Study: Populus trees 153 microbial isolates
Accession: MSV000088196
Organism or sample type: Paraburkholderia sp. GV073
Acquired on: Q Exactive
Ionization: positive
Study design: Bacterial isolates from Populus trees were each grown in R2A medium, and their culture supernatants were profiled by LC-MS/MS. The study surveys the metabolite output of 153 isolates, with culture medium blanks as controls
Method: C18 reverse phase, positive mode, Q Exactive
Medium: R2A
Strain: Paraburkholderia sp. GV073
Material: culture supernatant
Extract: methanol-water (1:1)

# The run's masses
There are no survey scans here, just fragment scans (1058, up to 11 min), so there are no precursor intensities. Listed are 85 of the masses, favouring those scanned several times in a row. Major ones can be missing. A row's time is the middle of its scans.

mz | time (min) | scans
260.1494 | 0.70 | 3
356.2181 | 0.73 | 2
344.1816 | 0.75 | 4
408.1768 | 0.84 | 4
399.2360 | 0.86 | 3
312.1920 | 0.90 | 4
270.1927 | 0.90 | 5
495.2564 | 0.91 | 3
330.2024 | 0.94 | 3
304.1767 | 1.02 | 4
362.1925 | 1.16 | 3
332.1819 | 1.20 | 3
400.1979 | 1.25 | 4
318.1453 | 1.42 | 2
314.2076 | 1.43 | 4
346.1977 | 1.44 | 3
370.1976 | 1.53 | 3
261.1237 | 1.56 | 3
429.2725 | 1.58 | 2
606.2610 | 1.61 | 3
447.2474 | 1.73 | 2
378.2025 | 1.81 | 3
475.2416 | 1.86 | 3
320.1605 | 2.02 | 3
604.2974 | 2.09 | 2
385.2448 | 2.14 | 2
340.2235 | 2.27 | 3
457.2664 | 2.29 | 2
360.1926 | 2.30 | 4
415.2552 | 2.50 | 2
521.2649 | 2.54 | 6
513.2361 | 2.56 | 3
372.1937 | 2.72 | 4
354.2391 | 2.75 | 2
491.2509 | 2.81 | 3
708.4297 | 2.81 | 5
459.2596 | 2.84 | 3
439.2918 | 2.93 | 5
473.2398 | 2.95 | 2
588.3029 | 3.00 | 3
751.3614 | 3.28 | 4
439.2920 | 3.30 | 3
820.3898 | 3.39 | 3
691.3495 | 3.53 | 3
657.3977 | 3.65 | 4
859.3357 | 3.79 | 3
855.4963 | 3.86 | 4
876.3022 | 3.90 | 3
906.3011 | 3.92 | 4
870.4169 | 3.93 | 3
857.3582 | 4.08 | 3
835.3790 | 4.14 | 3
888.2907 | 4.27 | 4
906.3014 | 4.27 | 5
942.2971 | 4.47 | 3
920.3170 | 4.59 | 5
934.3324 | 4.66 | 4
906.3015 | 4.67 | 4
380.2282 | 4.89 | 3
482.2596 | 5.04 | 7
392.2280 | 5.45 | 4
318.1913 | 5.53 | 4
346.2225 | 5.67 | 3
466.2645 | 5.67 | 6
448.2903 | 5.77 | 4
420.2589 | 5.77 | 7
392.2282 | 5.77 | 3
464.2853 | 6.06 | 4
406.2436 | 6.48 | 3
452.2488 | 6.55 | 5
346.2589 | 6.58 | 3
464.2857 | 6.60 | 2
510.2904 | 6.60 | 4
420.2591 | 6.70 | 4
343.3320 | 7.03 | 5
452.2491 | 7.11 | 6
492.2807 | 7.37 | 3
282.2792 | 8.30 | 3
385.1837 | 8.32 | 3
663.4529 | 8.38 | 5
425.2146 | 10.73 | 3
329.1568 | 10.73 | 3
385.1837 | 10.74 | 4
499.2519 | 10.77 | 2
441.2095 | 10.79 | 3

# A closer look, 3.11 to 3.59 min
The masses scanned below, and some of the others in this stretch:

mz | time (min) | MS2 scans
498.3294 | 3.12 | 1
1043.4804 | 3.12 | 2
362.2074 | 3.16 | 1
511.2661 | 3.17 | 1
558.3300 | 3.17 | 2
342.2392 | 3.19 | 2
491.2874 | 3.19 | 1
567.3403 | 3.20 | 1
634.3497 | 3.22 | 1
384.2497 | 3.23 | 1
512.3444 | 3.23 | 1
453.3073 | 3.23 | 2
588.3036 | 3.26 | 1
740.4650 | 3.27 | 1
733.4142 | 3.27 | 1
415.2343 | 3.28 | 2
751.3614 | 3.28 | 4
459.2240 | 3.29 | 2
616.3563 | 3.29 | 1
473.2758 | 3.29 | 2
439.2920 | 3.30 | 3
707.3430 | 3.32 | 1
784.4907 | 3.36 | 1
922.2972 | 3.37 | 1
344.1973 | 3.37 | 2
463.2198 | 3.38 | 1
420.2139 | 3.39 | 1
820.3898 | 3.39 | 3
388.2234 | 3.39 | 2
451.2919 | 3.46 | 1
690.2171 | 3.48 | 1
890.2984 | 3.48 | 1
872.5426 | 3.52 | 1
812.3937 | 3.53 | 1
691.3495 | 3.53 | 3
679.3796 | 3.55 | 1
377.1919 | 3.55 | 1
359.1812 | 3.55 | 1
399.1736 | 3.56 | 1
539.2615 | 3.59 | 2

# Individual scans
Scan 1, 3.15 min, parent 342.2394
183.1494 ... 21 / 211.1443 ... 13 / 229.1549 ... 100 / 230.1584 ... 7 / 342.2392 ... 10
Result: [M+H]+ of C17H31N3O4: diprotin A, CCC(C)C(N)C(=O)N1CCCC1C(=O)NC(C(=O)O)C(C)CC, or an isomer much like it. Likely class: Carboxylic acids and derivatives.
Fragment ions:
342.2392: precursor
229.1549: C11H21N2O3+
211.1443: C11H19N2O2+
183.1494: C10H19N2O+
Structure candidates for C17H31N3O4 [M+H]+, most likely first:
diprotin A, CCC(C)C(N)C(=O)N1CCCC1C(=O)NC(C(=O)O)C(C)CC, p=0.19
Leu-Pro-Ile, CCC(C)C(NC(=O)C1CCCN1C(=O)C(N)CC(C)C)C(=O)O, p=0.07
Ile-Pro-Leu, CCC(C)C(N)C(=O)N1CCCC1C(=O)NC(CC(C)C)C(=O)O, p=0.06
Leu-Pro-Leu, CC(C)CC(N)C(=O)N1CCCC1C(=O)NC(CC(C)C)C(=O)O, p=0.05
something else, p=0.63

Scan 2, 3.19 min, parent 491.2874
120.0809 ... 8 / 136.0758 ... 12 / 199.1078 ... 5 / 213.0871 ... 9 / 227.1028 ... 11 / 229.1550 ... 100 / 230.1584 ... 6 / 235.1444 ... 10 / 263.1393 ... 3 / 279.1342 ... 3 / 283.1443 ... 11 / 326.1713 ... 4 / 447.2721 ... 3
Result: Ion C25H39N4O6+, likely [M+H]+ of C25H38N4O6; structure open. Likely class: Carboxylic acids and derivatives.
Fragment ions:
283.1443: C17H19N2O2+
235.1444: C13H19N2O2+
229.1550: C11H21N2O3+
227.1028: C10H15N2O4+
213.0871: C9H13N2O4+
199.1078: C9H15N2O3+
136.0758: C8H10NO+
120.0809: C8H10N+
Structure candidates for C25H38N4O6 [M+H]+, most likely first:
tyrosyl-l-valyl-l-prolyl-l-leucine, CC(C)CC(NC(=O)C1CCCN1C(=O)C(NC(=O)C(N)Cc1ccc(O)cc1)C(C)C)C(=O)O, p=0.46
CCC(C)C(NC(=O)C1CCCN1C(=O)C(NC(=O)C(N)Cc1ccc(O)cc1)C(C)C)C(=O)O (in silico), p=0.09
something else, p=0.45

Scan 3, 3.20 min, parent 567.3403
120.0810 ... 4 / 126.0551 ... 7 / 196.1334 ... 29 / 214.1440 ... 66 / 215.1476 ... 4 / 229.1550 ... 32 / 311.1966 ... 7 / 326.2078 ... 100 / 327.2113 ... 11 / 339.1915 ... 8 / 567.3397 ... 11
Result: Candidate ion formulas, none certain: C28H47N4O8+, score 0.21. Small ions: 126.0551 C6H8NO2+.

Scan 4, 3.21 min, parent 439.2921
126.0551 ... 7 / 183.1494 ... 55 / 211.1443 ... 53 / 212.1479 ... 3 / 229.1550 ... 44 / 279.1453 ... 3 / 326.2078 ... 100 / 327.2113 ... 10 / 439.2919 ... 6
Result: Ion C22H39N4O5+, likely [M+H]+ of C22H38N4O5; structure open.
Fragment ions:
439.2919: precursor
326.2078: C16H28N3O4+
229.1550: C11H21N2O3+
211.1443: C11H19N2O2+
183.1494: C10H19N2O+
126.0551: C6H8NO2+
Structure candidates for C22H38N4O5 [M+H]+, most likely first:
CC(C)CC(N)C(=O)N1CCCC1C(=O)N1CCCC1C(=O)NC(CC(C)C)C(=O)O, p=0.09
CCC(C)C(N)C(=O)N1CCCC1C(=O)N1CCCC1C(=O)NC(CC(C)C)C(=O)O (in silico), p=0.07
CCC(C)C(NC(=O)C1CCCN1C(=O)C1CCCN1C(=O)C(N)CC(C)C)C(=O)O (in silico), p=0.04
CCC(C)C(N)C(=O)N1CCCC1C(=O)N1CCCC1C(=O)NC(C(=O)O)C(C)CC (in silico), p=0.04
something else, p=0.76

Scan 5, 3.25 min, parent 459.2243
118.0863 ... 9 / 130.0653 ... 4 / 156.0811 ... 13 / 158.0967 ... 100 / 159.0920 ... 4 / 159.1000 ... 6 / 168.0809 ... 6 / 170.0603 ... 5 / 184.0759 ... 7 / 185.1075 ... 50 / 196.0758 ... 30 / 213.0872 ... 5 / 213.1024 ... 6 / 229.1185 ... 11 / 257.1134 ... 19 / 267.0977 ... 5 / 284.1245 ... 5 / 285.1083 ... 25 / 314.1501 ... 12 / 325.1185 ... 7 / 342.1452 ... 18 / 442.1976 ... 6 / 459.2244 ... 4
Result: Ion C23H31N4O6+, likely [M+H]+ of C23H30N4O6; structure open. Likely class: Carboxylic acids and derivatives.
Fragment ions:
459.2244: precursor
442.1976: C23H28N3O6+
342.1452: C18H20N3O4+
325.1185: C18H17N2O4+
314.1501: C17H20N3O3+
285.1083: C12H17N2O6+
284.1245: C12H18N3O5+
267.0977: C12H15N2O5+
257.1134: C11H17N2O5+
229.1185: C10H17N2O4+
213.1024: C13H13N2O+
213.0872: C9H13N2O4+
196.0758: C13H10NO+
185.1075: C12H13N2+
184.0759: C12H10NO+
170.0603: C11H8NO+
168.0809: C12H10N+
159.0920: C10H11N2+
158.0967: C11H12N+
156.0811: C11H10N+
130.0653: C9H8N+
118.0863: C5H12NO2+

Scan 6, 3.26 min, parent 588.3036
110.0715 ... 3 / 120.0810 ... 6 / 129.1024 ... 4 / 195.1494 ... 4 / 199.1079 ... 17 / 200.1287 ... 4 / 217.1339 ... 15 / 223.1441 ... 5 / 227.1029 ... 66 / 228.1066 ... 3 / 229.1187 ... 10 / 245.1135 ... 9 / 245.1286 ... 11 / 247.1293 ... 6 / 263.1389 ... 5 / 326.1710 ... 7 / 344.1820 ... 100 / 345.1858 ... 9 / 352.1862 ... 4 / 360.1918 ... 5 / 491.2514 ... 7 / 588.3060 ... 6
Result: Ion C29H42N5O8+, likely [M+H]+ of C29H41N5O8; structure open. Likely class: Polypeptides.
Fragment ions:
588.3060: precursor
491.2514: C24H35N4O7+
360.1918: C19H26N3O4+
344.1820: C15H26N3O6+
326.1710: C15H24N3O5+
263.1389: C14H19N2O3+
247.1293: C10H19N2O5+
245.1286: C14H17N2O2+
245.1135: C10H17N2O5+
229.1187: C10H17N2O4+
227.1029: C10H15N2O4+
223.1441: C12H19N2O2+
217.1339: C13H17N2O+
199.1079: C9H15N2O3+
195.1494: C11H19N2O+
120.0810: C8H10N+

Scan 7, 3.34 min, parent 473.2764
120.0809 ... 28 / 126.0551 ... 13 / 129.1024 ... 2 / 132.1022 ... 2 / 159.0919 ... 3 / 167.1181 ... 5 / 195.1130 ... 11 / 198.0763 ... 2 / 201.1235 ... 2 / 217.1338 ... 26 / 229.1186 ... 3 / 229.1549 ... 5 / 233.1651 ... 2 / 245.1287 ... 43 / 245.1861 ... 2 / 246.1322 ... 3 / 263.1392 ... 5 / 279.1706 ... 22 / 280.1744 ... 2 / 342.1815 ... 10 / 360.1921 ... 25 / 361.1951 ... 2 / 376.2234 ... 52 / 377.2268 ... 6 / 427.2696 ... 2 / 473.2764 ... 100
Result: Ion C25H37N4O5+, likely [M+H]+ of C25H36N4O5; structure open.
Fragment ions:
473.2764: precursor
376.2234: C20H30N3O4+
360.1921: C19H26N3O4+
342.1815: C19H24N3O3+
279.1706: C15H23N2O3+
263.1392: C14H19N2O3+
245.1861: C12H25N2O3+
245.1287: C14H17N2O2+
229.1549: C11H21N2O3+
229.1186: C10H17N2O4+
217.1338: C13H17N2O+
201.1235: C9H17N2O3+
195.1130: C10H15N2O2+
167.1181: C9H15N2O+
159.0919: C10H11N2+
132.1022: C6H14NO2+
126.0551: C6H8NO2+
120.0809: C8H10N+
Structure candidates for C25H36N4O5 [M+H]+, most likely first:
CCC(C)C(NC(=O)C(Cc1ccccc1)NC(=O)C1CCCN1C(=O)C1CCCN1)C(=O)O (in silico), p=0.06
CC(C)CC(NC(=O)C(Cc1ccccc1)NC(=O)C1CCCN1C(=O)C1CCCN1)C(=O)O (in silico), p=0.05
something else, p=0.89

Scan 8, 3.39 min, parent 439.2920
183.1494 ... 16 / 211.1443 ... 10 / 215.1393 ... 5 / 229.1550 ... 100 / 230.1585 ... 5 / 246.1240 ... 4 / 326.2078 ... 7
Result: Ion C22H39N4O5+, likely [M+H]+ of C22H38N4O5; structure open. Likely class: Polypeptides.
Fragment ions:
326.2078: C16H28N3O4+
229.1550: C11H21N2O3+
215.1393: C10H19N2O3+
211.1443: C11H19N2O2+
183.1494: C10H19N2O+
Structure candidates for C22H38N4O5 [M+H]+, most likely first:
CC(C)CC(N)C(=O)N1CCCC1C(=O)N1CCCC1C(=O)NC(CC(C)C)C(=O)O, p=0.13
CCC(C)C(N)C(=O)N1CCCC1C(=O)N1CCCC1C(=O)NC(CC(C)C)C(=O)O (in silico), p=0.06
CCC(C)C(N)C(=O)N1CCCC1C(=O)N1CCCC1C(=O)NC(C(=O)O)C(C)CC (in silico), p=0.05
CCC(C)C(NC(=O)C1CCCN1C(=O)C1CCCN1C(=O)C(N)CC(C)C)C(=O)O (in silico), p=0.04
something else, p=0.72

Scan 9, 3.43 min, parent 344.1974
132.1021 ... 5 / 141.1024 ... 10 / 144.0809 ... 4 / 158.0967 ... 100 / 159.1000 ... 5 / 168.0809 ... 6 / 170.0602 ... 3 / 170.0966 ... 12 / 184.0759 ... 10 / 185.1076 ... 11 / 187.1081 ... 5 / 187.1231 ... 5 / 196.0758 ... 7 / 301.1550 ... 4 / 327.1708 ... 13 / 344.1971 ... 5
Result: Ion C19H26N3O3+, likely [M+H]+ of C19H25N3O3; structure open. Likely class: Carboxylic acids and derivatives.
Fragment ions:
344.1971: precursor
327.1708: C19H23N2O3+
196.0758: C13H10NO+
187.1231: C12H15N2+
187.1081: C8H15N2O3+
185.1076: C12H13N2+
184.0759: C12H10NO+
170.0966: C12H12N+
168.0809: C12H10N+
158.0967: C11H12N+
144.0809: C10H10N+
141.1024: C7H13N2O+
132.1021: C6H14NO2+
Structure candidates for C19H25N3O3 [M+H]+, most likely first:
CCC(C)C(NC(=O)C1Cc2c([nH]c3ccccc23)C(C)N1)C(=O)O (in silico), p=0.11
CC(C)CC(NC(=O)C1Cc2c([nH]c3ccccc23)C(C)N1)C(=O)O (in silico), p=0.03
something else, p=0.86

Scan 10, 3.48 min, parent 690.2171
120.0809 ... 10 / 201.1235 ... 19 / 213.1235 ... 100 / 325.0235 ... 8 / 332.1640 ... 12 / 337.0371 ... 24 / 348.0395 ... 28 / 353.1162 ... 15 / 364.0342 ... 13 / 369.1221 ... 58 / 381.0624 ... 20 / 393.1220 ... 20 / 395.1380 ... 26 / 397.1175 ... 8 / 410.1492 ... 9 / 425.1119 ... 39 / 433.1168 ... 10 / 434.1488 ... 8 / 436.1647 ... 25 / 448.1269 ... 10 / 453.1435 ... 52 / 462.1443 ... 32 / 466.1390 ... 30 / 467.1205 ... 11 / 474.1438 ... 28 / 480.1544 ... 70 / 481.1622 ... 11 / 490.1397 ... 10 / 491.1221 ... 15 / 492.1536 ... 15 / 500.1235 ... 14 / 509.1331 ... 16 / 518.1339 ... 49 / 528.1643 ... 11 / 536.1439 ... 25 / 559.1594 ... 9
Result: Mass differences fit C6H10O5 to 528.1643. Small ions: 120.0809 C8H10N+.

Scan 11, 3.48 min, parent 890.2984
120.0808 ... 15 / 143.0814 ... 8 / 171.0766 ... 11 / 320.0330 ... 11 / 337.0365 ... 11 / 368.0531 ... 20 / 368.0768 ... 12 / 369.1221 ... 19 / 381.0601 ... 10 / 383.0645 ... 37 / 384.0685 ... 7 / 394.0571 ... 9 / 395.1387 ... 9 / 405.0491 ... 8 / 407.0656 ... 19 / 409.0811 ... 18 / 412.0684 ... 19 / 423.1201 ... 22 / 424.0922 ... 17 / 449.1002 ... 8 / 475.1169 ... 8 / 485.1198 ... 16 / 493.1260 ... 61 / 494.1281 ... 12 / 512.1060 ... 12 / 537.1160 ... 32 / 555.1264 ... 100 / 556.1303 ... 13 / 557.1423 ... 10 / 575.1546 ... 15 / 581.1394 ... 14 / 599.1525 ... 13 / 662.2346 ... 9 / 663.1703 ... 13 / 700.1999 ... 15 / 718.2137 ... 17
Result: Small ions: 171.0766 C7H11N2O3+, 143.0814 C6H11N2O2+, 120.0808 C8H10N+. Commonly read as 120.0808 (phenylalanine immonium), though other structures fit.

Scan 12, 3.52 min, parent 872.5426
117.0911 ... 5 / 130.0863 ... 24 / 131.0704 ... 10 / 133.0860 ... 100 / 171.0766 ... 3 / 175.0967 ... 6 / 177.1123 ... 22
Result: Tentative composition C38H82NO20+. Likely class: Organooxygen compounds.
Fragment ions:
177.1123: C8H17O4+
175.0967: C8H15O4+
133.0860: C6H13O3+
131.0704: C6H11O3+
117.0911: C6H13O2+

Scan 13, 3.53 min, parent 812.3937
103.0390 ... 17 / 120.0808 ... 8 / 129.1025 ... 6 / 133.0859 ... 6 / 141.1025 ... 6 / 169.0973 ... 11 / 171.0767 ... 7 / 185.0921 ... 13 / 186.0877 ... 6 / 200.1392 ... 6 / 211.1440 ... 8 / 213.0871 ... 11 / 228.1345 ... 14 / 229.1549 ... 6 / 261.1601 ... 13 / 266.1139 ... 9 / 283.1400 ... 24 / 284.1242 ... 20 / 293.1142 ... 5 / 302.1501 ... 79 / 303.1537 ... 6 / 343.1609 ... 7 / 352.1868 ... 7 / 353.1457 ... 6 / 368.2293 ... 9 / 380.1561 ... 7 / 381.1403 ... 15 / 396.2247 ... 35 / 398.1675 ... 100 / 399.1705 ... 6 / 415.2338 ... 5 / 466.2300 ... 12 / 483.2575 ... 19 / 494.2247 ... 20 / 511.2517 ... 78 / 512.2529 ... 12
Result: Ion C38H54N9O11+, likely [M+H]+ of C38H53N9O11; structure open.
Fragment ions:
511.2517: C22H35N6O8+
352.1868: C17H26N3O5+
302.1501: C16H20N3O3+
284.1242: C12H18N3O5+
266.1139: C12H16N3O4+
261.1601: C15H21N2O2+
229.1549: C11H21N2O3+
228.1345: C10H18N3O3+
213.0871: C9H13N2O4+
211.1440: C11H19N2O2+
200.1392: C9H18N3O2+
186.0877: C7H12N3O3+
185.0921: C8H13N2O3+
171.0767: C7H11N2O3+
169.0973: C8H13N2O2+
141.1025: C7H13N2O+
120.0808: C8H10N+
103.0390: C4H7O3+

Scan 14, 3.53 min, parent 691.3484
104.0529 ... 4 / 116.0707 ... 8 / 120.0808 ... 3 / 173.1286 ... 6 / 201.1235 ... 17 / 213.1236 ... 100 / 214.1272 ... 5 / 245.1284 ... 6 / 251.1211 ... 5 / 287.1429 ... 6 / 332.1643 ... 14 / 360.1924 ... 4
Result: Tentative composition C33H51N6O8S+.
Fragment ions:
251.1211: C13H19N2OS+
245.1284: C14H17N2O2+
213.1236: C10H17N2O3+
201.1235: C9H17N2O3+
173.1286: C8H17N2O2+
116.0707: C5H10NO2+

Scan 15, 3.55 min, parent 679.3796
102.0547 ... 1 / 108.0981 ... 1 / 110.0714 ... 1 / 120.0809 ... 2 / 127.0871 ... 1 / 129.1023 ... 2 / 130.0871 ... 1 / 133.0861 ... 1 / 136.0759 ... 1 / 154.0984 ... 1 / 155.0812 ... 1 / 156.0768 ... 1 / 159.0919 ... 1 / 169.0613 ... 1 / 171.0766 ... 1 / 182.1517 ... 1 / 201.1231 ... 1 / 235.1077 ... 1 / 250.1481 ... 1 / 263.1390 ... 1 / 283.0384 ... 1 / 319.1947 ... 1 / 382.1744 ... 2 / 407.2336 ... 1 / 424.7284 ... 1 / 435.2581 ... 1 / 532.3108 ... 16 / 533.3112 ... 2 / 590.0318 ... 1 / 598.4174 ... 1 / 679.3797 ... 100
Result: Ion C34H52N6NaO7+, likely [M+Na]+ of C34H52N6O7; structure open.
Fragment ions:
679.3797: precursor
532.3108: C25H43N5NaO6+
382.1744: C19H25N3NaO4+
263.1390: C14H19N2O3+
235.1077: C12H15N2O3+
169.0613: C7H9N2O3+
159.0919: C10H11N2+
156.0768: C6H10N3O2+
136.0759: C8H10NO+
120.0809: C8H10N+
110.0714: C5H8N3+
Structure candidates for C34H52N6O7 [M+Na]+, most likely first:
CC(C)C(N)C(=O)NC(C(=O)NC(C(=O)N1CCCC1C(=O)N1CCCC1C(=O)NC(Cc1ccccc1)C(=O)O)C(C)C)C(C)C, p=0.17
something else, p=0.83

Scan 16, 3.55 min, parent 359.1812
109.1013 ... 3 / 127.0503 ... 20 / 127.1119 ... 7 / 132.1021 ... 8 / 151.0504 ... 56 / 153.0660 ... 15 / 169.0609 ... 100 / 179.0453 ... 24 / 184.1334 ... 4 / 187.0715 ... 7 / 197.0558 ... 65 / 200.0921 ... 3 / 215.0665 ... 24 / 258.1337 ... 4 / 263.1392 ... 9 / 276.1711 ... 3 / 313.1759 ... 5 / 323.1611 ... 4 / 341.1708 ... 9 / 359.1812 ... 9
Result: Ion C16H27N2O7+, likely [M+H]+ of C16H26N2O7; structure open.
Fragment ions:
359.1812: precursor
341.1708: C16H25N2O6+
313.1759: C15H25N2O5+
263.1392: C14H19N2O3+
258.1337: C12H20NO5+
215.0665: C8H11N2O5+
197.0558: C8H9N2O4+
187.0715: C7H11N2O4+
179.0453: C8H7N2O3+
169.0609: C7H9N2O3+
153.0660: C7H9N2O2+
151.0504: C7H7N2O2+
132.1021: C6H14NO2+
127.1119: C8H15O+
127.0503: C5H7N2O2+

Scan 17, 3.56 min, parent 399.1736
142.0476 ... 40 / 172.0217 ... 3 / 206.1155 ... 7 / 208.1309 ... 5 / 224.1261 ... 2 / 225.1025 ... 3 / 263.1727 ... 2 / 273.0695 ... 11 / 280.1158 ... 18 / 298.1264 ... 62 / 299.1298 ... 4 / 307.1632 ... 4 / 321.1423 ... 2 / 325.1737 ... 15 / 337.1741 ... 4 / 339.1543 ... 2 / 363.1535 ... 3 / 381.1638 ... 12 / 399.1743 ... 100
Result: Ion C16H28N2NaO8+, likely [M+Na]+ of C16H28N2O8; structure open.
Fragment ions:
399.1743: precursor
381.1638: C16H26N2NaO7+
337.1741: C15H26N2NaO5+
325.1737: C14H26N2NaO5+
307.1632: C14H24N2NaO4+
298.1264: C12H21NNaO6+
280.1158: C12H19NNaO5+
273.0695: C8H14N2NaO7+
225.1025: C14H13N2O+
208.1309: C10H19NNaO2+
206.1155: C10H17NNaO2+
172.0217: C4H7NNaO5+
142.0476: C4H9NNaO3+
Structure candidates for C16H28N2O8 [M+Na]+, most likely first:
CCCCCCCC(=O)NC(C(=O)NC(C(=O)O)C(C)O)C(O)C(=O)O (in silico), p=0.10
something else, p=0.90

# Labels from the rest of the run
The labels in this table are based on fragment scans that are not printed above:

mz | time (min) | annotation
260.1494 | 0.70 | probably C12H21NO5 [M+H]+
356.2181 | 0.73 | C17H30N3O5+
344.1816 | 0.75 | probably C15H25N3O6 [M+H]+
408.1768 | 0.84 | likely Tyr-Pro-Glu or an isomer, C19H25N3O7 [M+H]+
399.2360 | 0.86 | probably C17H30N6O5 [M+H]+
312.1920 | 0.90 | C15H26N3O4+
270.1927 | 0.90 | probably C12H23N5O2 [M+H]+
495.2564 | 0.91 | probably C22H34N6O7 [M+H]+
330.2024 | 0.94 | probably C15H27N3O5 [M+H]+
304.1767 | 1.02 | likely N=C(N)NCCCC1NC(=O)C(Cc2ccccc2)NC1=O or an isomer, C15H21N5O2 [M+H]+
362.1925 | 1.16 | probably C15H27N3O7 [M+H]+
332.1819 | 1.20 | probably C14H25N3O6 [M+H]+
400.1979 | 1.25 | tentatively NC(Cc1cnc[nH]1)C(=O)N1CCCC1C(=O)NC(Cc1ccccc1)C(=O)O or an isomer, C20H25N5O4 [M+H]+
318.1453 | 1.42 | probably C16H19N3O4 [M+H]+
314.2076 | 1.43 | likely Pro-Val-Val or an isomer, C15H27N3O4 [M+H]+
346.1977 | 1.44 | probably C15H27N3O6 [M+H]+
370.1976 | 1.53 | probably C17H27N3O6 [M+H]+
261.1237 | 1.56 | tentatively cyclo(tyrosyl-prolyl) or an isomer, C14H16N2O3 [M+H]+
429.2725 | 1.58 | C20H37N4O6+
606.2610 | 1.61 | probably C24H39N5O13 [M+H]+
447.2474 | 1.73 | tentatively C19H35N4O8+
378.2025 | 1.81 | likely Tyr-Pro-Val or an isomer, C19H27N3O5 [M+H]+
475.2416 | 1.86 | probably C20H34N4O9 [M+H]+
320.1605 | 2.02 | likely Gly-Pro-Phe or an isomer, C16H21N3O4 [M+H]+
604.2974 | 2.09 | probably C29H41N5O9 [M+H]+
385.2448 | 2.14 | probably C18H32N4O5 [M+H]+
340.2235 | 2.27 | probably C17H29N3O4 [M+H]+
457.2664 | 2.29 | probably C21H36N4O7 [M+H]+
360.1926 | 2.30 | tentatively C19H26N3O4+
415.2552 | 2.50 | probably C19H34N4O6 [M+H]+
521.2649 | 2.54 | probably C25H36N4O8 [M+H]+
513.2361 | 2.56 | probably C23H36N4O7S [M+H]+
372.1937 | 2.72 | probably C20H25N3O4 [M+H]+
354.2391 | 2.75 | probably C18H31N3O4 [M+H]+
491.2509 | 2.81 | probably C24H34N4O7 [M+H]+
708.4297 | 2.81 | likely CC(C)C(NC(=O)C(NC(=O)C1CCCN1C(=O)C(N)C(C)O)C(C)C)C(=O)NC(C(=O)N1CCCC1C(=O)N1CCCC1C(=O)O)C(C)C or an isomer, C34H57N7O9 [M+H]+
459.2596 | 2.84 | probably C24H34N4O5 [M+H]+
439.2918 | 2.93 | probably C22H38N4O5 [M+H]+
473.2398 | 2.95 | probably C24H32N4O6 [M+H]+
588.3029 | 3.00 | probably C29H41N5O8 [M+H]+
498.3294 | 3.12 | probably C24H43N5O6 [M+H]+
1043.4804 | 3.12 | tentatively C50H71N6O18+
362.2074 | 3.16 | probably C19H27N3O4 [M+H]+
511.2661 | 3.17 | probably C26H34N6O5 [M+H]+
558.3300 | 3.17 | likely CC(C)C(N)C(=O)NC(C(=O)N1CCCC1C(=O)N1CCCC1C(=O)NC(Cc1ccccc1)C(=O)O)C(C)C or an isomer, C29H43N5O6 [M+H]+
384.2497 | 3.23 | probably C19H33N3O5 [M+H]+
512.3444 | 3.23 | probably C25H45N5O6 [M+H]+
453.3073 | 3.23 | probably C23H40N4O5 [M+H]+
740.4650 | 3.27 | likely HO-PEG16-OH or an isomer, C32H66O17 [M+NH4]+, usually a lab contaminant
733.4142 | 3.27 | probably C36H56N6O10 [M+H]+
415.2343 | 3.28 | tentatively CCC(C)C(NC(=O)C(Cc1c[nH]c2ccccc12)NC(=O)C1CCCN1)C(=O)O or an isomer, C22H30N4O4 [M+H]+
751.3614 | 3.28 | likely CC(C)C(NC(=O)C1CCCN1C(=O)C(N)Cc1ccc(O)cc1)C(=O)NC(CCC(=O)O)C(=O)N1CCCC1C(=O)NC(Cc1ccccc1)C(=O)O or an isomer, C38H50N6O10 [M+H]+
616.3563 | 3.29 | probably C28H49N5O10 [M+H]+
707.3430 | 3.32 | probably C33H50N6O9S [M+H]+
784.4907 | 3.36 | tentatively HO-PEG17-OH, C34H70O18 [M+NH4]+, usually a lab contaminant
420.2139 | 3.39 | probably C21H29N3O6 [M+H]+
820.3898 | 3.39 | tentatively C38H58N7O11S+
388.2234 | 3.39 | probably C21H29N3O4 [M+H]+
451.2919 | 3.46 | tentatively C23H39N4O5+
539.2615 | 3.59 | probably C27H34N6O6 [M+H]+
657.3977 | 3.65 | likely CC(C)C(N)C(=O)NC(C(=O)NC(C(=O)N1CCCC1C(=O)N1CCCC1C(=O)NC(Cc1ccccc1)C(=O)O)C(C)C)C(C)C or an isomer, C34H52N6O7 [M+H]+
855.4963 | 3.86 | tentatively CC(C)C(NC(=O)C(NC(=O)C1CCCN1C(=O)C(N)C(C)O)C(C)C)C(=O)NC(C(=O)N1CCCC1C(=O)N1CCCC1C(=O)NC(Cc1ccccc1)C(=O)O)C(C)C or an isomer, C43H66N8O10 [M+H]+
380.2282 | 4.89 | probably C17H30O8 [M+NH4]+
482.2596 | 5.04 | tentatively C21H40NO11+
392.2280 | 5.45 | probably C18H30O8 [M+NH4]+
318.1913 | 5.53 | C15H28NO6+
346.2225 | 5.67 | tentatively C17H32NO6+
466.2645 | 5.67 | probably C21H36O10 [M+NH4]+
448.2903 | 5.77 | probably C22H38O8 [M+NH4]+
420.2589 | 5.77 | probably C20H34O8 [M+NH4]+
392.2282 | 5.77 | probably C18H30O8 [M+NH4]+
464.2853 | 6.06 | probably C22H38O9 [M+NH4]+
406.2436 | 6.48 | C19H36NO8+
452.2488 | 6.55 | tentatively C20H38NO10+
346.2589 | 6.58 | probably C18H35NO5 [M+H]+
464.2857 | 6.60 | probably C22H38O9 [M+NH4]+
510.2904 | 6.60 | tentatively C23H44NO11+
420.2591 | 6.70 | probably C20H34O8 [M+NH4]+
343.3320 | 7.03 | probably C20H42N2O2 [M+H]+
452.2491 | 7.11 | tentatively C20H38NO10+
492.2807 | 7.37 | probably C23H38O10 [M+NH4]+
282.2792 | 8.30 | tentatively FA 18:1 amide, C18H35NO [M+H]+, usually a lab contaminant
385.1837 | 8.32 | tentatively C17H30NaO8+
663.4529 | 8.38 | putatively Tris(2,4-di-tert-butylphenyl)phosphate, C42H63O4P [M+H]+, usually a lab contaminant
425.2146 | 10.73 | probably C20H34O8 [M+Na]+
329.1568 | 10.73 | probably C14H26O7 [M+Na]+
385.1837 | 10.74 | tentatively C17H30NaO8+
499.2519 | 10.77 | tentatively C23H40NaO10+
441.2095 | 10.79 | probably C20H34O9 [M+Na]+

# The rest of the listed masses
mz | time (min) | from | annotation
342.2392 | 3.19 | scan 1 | diprotin A or an isomer, C17H31N3O4 [M+H]+
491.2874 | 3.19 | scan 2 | probably C25H38N4O6 [M+H]+
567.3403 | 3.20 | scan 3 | unknown
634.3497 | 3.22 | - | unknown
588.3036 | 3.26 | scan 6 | probably C29H41N5O8 [M+H]+
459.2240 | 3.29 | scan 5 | probably C23H30N4O6 [M+H]+
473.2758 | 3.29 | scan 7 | probably C25H36N4O5 [M+H]+
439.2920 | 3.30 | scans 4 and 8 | probably C22H38N4O5 [M+H]+
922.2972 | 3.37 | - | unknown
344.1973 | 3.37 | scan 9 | probably C19H25N3O3 [M+H]+
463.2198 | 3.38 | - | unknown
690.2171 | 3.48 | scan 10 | unknown
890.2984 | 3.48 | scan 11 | unknown
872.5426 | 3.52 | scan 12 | tentatively C38H82NO20+, in a PEG-type series, so probably a contaminant
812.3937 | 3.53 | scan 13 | probably C38H53N9O11 [M+H]+
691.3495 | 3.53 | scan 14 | tentatively C33H51N6O8S+
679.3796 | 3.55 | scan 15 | probably C34H52N6O7 [M+Na]+
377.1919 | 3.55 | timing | probably [M+H]+ of the molecule that gives 399.1736 (C16H28N2O8)
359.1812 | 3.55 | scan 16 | probably C16H26N2O7 [M+H]+
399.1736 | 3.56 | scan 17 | probably C16H28N2O8 [M+Na]+
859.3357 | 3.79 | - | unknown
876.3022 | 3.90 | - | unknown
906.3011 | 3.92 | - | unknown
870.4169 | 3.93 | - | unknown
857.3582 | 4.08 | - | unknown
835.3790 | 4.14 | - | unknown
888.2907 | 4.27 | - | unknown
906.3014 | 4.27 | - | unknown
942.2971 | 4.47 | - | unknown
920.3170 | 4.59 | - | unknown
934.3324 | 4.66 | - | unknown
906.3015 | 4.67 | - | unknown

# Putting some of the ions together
- At 3.56 min, 2 masses probably come from one molecule, C16H28N2O8: 399.1736 [M+Na]+ and 377.1919 [M+H]+.